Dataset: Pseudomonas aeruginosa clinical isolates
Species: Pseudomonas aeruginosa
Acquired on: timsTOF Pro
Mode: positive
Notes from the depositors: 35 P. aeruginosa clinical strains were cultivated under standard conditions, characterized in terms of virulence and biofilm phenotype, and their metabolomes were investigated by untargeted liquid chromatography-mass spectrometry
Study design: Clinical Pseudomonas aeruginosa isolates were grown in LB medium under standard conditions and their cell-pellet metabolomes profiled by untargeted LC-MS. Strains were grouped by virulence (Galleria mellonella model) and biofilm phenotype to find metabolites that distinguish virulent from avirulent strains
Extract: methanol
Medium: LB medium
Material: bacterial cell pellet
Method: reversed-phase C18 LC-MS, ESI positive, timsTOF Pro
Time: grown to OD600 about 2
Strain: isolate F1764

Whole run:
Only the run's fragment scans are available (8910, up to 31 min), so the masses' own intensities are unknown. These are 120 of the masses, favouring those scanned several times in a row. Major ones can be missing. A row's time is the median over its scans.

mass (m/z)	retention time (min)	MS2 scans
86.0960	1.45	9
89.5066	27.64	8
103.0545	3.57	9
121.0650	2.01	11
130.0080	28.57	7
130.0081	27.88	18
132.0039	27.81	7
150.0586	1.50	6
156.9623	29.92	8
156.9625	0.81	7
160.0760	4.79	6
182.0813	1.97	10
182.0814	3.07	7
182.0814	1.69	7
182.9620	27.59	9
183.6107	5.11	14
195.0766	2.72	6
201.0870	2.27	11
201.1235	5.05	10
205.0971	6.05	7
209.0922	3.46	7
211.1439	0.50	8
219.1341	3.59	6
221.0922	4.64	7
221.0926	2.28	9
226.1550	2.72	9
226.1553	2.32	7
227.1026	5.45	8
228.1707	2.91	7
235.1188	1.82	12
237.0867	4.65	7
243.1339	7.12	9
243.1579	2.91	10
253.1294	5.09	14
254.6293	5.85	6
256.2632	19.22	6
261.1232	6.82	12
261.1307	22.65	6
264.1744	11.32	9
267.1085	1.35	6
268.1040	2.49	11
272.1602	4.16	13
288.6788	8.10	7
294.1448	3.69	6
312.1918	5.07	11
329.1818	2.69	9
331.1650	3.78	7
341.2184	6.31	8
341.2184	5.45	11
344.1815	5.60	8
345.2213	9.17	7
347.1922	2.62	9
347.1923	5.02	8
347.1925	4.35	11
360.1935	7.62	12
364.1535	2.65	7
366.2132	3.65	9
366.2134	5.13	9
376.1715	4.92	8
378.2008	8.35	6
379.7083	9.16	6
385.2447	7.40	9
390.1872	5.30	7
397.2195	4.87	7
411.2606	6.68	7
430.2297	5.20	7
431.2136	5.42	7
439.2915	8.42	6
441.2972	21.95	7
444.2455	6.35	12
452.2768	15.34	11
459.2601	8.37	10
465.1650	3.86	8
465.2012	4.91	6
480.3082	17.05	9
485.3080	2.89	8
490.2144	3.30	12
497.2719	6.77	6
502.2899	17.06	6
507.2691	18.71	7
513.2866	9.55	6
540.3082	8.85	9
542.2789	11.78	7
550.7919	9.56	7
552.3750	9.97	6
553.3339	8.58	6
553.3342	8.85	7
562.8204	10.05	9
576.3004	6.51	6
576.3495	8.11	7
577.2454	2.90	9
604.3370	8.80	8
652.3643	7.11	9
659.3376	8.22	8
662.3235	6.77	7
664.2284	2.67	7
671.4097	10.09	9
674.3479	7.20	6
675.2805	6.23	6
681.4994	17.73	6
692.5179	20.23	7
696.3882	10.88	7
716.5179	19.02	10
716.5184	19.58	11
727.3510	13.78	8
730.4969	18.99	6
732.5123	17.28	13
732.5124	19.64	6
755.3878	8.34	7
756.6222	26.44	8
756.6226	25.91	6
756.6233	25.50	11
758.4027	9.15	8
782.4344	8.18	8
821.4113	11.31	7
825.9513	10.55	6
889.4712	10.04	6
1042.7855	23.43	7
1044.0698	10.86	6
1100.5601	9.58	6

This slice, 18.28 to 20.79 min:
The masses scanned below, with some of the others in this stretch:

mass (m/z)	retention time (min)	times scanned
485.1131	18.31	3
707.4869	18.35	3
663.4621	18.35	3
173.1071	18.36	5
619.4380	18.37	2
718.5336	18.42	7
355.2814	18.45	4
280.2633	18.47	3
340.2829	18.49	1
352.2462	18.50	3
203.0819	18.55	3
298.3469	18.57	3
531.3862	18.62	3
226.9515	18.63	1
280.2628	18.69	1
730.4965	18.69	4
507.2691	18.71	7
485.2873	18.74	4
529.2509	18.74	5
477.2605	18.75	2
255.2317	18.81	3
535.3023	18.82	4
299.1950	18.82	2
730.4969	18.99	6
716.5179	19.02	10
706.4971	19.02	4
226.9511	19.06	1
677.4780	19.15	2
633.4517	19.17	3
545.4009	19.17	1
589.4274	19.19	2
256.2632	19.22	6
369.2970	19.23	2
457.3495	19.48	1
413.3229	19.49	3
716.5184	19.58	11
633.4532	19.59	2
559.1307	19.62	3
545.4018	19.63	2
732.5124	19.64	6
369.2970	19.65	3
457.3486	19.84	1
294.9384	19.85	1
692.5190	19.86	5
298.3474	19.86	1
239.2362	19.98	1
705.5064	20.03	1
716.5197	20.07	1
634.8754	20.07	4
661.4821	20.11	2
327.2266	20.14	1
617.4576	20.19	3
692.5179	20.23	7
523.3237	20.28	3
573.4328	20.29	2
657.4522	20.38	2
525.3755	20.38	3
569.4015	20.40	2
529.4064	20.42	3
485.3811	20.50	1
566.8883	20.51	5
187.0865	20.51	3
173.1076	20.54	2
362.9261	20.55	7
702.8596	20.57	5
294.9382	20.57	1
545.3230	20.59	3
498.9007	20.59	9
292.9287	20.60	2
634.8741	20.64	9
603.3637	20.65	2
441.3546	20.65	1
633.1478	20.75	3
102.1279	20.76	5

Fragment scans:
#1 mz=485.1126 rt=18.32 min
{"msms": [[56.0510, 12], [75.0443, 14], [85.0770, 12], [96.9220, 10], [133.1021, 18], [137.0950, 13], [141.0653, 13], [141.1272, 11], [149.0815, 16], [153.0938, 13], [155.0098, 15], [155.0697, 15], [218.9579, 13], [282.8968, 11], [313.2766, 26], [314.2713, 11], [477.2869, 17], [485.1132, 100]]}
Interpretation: Fragments with one fitting formula: 141.0653 C6H9N2O2+, 133.1021 C10H13+, 85.0770 C4H9N2+, 75.0443 C3H7O2+.

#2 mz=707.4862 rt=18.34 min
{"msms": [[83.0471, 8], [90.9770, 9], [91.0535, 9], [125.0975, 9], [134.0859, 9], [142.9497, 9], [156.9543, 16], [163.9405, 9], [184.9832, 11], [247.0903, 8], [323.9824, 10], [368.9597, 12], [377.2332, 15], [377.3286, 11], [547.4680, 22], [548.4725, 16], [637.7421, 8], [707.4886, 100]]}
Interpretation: Fragments with one fitting formula: 91.0535 C7H7+. Possible markers: 91.0535 (benzyl or tropylium).

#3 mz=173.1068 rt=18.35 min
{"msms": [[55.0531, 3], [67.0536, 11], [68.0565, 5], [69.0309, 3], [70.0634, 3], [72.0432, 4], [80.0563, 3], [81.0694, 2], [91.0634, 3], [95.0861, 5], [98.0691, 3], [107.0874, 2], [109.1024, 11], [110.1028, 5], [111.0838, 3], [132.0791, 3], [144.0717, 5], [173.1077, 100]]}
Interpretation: Ion formula probably C11H13N2+.

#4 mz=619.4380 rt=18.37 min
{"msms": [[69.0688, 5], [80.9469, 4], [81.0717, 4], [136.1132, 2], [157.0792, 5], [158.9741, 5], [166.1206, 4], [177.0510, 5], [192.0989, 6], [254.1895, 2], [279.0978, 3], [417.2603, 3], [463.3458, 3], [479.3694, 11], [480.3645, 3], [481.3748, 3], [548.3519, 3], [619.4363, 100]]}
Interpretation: Ion formula probably C40H59O5+. A better scan would help confirm this.

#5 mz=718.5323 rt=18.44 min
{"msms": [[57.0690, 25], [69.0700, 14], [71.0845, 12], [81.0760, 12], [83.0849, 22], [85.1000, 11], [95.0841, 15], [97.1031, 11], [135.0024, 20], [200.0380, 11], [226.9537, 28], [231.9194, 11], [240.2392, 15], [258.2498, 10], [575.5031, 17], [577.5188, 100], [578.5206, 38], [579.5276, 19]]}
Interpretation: Fragments with one fitting formula: 83.0849 C6H11+, 69.0700 C5H9+, 57.0690 C4H9+.

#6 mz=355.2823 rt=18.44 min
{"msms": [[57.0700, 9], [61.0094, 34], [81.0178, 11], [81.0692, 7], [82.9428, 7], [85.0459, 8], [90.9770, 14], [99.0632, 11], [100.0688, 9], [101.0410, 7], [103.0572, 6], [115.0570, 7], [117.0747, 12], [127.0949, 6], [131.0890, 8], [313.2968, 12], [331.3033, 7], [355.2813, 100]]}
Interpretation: Fragments with one fitting formula: 81.0692 C6H9+, 57.0700 C4H9+.

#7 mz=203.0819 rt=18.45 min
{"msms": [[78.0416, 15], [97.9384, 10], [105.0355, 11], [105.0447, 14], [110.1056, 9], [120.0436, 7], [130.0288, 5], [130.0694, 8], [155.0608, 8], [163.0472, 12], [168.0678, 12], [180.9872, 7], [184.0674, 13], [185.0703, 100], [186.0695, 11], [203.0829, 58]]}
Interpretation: Likely Vasicinone, O=c1c2ccccc2nc2n1CCC2O (C11H10N2O2, [M+H]+). Class: Diazanaphthalenes.
Chance of each structure for C11H10N2O2 [M+H]+:
  0.84 Vasicinone, O=c1c2ccccc2nc2n1CCC2O
  0.16 none of these
Annotated peaks:
  203.0829: C11H11N2O2+ precursor
  185.0703: C11H9N2O+ (loss of H2O)
  168.0678: C11H8N2+•
  155.0608: C10H7N2+ (loss of CH4O2)
  120.0436: C7H6NO+ (loss of C4H5NO)
  105.0447: C6H5N2+ (loss of C5H6O2)

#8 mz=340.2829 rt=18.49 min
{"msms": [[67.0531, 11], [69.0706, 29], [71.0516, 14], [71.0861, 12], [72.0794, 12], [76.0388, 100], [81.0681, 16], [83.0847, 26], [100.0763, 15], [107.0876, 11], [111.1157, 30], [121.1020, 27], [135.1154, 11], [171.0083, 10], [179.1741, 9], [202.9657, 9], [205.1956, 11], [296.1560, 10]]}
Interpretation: Likely formula C20H37NO3 ([M+H]+, ion C20H38NO3+). Class: Carboxylic acids and derivatives.
Annotated peaks:
  205.1956: C15H25+
  121.1020: C9H13+
  100.0763: C5H10NO+
  83.0847: C6H11+
  76.0388: C2H6NO2+
  71.0861: C5H11+
  69.0706: C5H9+

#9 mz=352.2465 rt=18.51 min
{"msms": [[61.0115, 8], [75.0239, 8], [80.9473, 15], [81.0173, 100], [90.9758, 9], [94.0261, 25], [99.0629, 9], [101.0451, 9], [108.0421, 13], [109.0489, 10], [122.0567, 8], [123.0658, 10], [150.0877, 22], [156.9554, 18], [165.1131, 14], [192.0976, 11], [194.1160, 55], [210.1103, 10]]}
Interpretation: Fragments with one fitting formula: 109.0489 C3H9O4+.

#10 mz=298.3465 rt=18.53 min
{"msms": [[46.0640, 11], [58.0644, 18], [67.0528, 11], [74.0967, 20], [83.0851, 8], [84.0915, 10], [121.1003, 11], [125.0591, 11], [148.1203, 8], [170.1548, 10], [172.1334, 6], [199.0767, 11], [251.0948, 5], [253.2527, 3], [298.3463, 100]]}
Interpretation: Ion formula C20H44N+; adduct and structure open.

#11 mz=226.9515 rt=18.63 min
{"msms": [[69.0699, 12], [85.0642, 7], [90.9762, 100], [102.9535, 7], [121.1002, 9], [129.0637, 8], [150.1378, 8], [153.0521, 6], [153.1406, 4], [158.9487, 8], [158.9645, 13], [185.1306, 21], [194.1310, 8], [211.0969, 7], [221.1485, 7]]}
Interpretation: Reads as salt cluster ion.

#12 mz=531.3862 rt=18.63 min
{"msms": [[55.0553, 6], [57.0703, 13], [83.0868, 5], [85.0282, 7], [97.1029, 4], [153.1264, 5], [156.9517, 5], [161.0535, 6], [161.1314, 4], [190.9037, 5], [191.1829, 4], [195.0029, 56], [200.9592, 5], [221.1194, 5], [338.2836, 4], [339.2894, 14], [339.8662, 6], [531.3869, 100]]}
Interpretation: Ion formula probably C27H56NaO8+. Another ion of the same compound would help confirm this.

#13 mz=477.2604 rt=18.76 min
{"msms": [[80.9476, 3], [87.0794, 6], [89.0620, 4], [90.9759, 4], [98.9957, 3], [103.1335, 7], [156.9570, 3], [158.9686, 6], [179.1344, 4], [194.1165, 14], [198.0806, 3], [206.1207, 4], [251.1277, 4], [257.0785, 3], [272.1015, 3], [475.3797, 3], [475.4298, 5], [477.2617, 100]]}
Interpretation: Ion formula probably C28H38NaO5+. Another ion of the same compound would help confirm this.

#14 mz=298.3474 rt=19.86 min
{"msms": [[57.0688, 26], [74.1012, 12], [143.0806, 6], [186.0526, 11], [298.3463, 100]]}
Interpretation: Ion formula probably C20H44N+.

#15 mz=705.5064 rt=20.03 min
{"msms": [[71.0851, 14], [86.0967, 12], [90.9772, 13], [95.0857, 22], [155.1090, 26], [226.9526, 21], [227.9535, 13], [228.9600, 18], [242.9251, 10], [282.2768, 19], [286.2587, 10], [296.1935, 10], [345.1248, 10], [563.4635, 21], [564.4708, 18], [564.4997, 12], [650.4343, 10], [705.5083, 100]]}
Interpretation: Fragments with one fitting formula: 95.0857 C7H11+, 86.0967 C5H12N+, 71.0851 C5H11+. Possible markers: 86.0967 (leucine or isoleucine immonium).

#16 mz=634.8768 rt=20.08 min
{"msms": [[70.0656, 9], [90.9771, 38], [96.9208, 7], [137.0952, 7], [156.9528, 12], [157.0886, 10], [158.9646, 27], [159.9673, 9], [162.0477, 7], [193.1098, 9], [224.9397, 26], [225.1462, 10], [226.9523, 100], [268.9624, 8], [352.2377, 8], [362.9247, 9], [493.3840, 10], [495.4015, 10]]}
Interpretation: Reads as salt cluster ion. A better scan would help confirm this.

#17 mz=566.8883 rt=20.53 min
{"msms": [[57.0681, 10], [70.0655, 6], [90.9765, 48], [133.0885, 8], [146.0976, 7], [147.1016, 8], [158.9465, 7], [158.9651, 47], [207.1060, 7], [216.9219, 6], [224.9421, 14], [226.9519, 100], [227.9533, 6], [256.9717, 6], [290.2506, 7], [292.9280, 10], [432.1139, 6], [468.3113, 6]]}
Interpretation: Reads as salt cluster ion.

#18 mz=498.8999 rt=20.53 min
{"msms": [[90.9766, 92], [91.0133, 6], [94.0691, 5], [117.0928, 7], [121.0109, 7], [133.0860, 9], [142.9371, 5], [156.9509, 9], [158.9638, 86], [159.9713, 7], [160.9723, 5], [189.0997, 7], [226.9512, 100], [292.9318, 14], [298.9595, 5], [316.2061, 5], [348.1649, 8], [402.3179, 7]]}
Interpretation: Reads as salt cluster ion.

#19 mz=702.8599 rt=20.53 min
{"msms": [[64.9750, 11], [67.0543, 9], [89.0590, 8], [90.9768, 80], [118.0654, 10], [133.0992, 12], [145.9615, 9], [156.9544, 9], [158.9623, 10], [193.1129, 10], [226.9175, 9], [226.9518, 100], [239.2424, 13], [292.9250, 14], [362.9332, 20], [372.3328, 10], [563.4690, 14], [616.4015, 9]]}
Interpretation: Reads as salt cluster ion. A better scan would help confirm this.

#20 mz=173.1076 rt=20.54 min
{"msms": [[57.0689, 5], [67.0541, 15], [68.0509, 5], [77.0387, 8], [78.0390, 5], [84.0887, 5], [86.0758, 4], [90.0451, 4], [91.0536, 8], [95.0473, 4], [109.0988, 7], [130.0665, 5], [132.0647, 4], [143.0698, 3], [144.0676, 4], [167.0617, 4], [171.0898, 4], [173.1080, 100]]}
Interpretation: Ion formula probably C11H13N2+.

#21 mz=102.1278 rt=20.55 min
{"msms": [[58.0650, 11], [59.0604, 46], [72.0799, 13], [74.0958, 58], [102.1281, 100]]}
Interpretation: Likely formula C6H15N ([M+H]+, ion C6H16N+). Class: Organonitrogen compounds.
Chance of each structure for C6H15N [M+H]+:
  0.53 Triethylamine, CCN(CC)CC
  0.03 hexylamine, CCCCCCN
  0.44 none of these
Annotated peaks:
  102.1281: C6H16N+ precursor
  74.0958: C4H12N+ (loss of C2H4)
  72.0799: C4H10N+ (loss of C2H6)
  58.0650: C3H8N+ (loss of C3H8)

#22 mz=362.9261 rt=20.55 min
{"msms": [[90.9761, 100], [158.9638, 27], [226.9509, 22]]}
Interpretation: Reads as salt cluster ion.

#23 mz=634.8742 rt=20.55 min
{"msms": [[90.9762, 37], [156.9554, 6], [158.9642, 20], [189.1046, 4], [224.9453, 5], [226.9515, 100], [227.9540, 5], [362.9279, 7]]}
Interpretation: Reads as salt cluster ion.

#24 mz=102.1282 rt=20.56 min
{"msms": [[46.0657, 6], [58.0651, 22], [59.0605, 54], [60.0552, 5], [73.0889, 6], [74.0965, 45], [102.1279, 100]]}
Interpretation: Ion formula C6H16N+; adduct and structure open. Class: Organonitrogen compounds.
Annotated peaks:
  102.1279: C6H16N+ precursor
  74.0965: C4H12N+ (loss of C2H4)
  58.0651: C3H8N+ (loss of C3H8)
  46.0657: C2H8N+ (loss of C4H8)

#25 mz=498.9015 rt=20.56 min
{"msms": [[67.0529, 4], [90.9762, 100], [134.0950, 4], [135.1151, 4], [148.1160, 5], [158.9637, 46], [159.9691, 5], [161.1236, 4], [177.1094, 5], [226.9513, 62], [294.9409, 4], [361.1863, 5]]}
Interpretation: Reads as salt cluster ion.

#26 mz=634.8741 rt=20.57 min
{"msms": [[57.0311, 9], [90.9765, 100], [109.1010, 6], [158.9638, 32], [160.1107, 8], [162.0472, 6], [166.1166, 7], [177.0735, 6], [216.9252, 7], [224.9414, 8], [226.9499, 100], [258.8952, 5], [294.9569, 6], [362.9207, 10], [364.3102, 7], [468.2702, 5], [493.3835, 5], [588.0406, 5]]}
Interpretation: Reads as salt cluster ion.

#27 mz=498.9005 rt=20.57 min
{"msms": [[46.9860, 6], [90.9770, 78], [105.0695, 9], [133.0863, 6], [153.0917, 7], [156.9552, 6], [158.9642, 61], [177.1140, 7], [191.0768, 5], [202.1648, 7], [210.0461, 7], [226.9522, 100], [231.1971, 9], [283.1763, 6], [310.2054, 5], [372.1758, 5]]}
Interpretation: Reads as salt cluster ion.

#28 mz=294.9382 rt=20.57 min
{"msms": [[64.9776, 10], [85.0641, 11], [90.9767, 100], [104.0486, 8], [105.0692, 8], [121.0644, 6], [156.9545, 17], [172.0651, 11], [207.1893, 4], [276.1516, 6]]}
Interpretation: Reads as salt cluster ion. A better scan would help confirm this.

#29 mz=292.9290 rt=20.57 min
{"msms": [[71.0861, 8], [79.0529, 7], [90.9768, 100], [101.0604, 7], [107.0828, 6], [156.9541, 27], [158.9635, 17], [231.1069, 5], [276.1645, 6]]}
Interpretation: Reads as inorganic or metal-containing ion.

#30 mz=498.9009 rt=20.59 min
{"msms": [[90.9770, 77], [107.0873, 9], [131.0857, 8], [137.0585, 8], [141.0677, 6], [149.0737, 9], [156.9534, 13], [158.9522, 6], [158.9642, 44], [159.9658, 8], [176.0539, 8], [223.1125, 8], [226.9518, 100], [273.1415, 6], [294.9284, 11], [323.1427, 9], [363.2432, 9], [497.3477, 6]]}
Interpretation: Reads as salt cluster ion.

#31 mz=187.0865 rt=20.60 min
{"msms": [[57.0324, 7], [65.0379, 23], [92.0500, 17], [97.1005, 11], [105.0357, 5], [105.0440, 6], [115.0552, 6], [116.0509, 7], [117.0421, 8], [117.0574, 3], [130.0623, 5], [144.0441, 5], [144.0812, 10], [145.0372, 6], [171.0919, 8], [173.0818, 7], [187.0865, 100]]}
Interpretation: Likely formula C11H10N2O ([M+H]+, ion C11H11N2O+).
Chance of each structure for C11H10N2O [M+H]+:
  0.34 Deoxyvasicinone, O=c1c2ccccc2nc2n1CCC2
  0.03 1,3-bis(ethenyl)benzimidazol-2-one, C=Cn1c(=O)n(C=C)c2ccccc21
  0.63 none of these
Annotated peaks:
  187.0865: C11H11N2O+ precursor
  144.0812: C10H10N+ (loss of HNCO)
  144.0441: C9H6NO+ (loss of C2H5N)
  117.0574: C8H7N+•
  115.0552: C9H7+ (loss of C2H4N2O)
  105.0440: C6H5N2+ (loss of C5H6O)
  92.0500: C6H6N+ (loss of C5H5NO)
  65.0379: C5H5+

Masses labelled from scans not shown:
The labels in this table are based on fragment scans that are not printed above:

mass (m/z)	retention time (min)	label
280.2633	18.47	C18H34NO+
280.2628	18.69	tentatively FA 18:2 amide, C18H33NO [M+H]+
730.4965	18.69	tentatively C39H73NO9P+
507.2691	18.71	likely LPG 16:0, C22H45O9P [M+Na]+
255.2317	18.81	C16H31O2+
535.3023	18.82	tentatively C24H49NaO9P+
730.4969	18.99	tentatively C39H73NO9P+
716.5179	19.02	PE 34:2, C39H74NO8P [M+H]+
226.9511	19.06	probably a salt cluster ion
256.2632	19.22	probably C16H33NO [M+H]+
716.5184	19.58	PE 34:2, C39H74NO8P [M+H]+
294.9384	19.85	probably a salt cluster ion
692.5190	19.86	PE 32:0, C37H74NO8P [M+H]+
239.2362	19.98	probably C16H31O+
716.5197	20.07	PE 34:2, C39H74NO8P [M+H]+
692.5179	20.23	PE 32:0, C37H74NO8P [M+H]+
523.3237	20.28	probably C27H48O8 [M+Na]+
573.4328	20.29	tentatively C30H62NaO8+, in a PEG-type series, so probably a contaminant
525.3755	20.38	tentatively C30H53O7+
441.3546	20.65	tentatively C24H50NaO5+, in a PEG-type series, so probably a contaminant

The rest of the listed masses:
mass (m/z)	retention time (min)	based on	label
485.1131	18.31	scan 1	unassigned
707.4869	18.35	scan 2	unassigned
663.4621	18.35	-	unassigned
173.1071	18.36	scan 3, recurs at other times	tentatively C11H13N2+ (perhaps background, or a peak's tail)
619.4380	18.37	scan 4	tentatively C40H59O5+
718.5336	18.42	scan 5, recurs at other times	unassigned (perhaps background, or a peak's tail)
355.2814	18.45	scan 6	unassigned
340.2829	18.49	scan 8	probably C20H37NO3 [M+H]+
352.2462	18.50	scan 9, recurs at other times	unassigned (perhaps background, or a peak's tail)
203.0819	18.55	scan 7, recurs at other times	likely Vasicinone, C11H10N2O2 [M+H]+ (perhaps background, or a peak's tail)
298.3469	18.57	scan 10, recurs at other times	probably C20H44N+ (perhaps background, or a peak's tail)
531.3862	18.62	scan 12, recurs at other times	tentatively C27H56NaO8+ (perhaps background, or a peak's tail)
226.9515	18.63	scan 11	probably a salt cluster ion
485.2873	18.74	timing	probably [M+H]+ of the molecule that gives 507.2691 (likely LPG 16:0)
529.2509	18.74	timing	probably [M+2Na-H]+ of the molecule that gives 507.2691 (likely LPG 16:0)
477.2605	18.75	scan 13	tentatively C28H38NaO5+
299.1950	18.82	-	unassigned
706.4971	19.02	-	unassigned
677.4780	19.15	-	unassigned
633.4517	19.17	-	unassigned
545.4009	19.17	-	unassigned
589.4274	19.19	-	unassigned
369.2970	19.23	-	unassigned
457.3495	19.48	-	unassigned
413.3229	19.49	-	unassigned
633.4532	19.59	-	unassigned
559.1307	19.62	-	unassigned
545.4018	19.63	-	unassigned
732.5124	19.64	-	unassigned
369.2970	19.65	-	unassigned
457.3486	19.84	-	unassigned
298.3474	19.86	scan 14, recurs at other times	tentatively C20H44N+ (perhaps background, or a peak's tail)
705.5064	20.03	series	probably an ethoxylated polymer, one of a series 44.026 Da apart in neutral mass
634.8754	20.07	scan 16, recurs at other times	probably a salt cluster ion (perhaps background, or a peak's tail)
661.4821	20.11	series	probably an ethoxylated polymer, one of a series 44.026 Da apart in neutral mass
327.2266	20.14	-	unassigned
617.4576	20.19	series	probably an ethoxylated polymer, one of a series 44.026 Da apart in neutral mass
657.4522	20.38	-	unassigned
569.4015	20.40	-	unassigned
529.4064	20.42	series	probably an ethoxylated polymer, one of a series 44.026 Da apart in neutral mass
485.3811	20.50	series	probably an ethoxylated polymer, one of a series 44.026 Da apart in neutral mass
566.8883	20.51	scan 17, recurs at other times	probably a salt cluster ion (perhaps background, or a peak's tail)
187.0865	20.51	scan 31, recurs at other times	probably C11H10N2O [M+H]+ (perhaps background, or a peak's tail)
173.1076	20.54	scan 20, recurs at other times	tentatively C11H13N2+ (perhaps background, or a peak's tail)
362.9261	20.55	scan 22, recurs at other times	probably a salt cluster ion (perhaps background, or a peak's tail)
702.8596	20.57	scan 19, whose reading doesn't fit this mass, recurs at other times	unassigned (perhaps background, or a peak's tail)
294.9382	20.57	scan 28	probably a salt cluster ion
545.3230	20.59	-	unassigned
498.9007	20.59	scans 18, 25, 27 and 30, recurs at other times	probably a salt cluster ion (perhaps background, or a peak's tail)
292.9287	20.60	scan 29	probably an inorganic or metal-containing ion
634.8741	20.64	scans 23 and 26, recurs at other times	probably a salt cluster ion (perhaps background, or a peak's tail)
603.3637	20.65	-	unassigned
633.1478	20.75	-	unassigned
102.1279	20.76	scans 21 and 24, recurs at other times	probably C6H15N [M+H]+ (perhaps background, or a peak's tail)

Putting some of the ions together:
- At 18.71 min, 3 masses probably come from one molecule, likely LPG 16:0 (C22H45O9P): 507.2691 [M+Na]+, 485.2873 [M+H]+ and 529.2509 [M+2Na-H]+.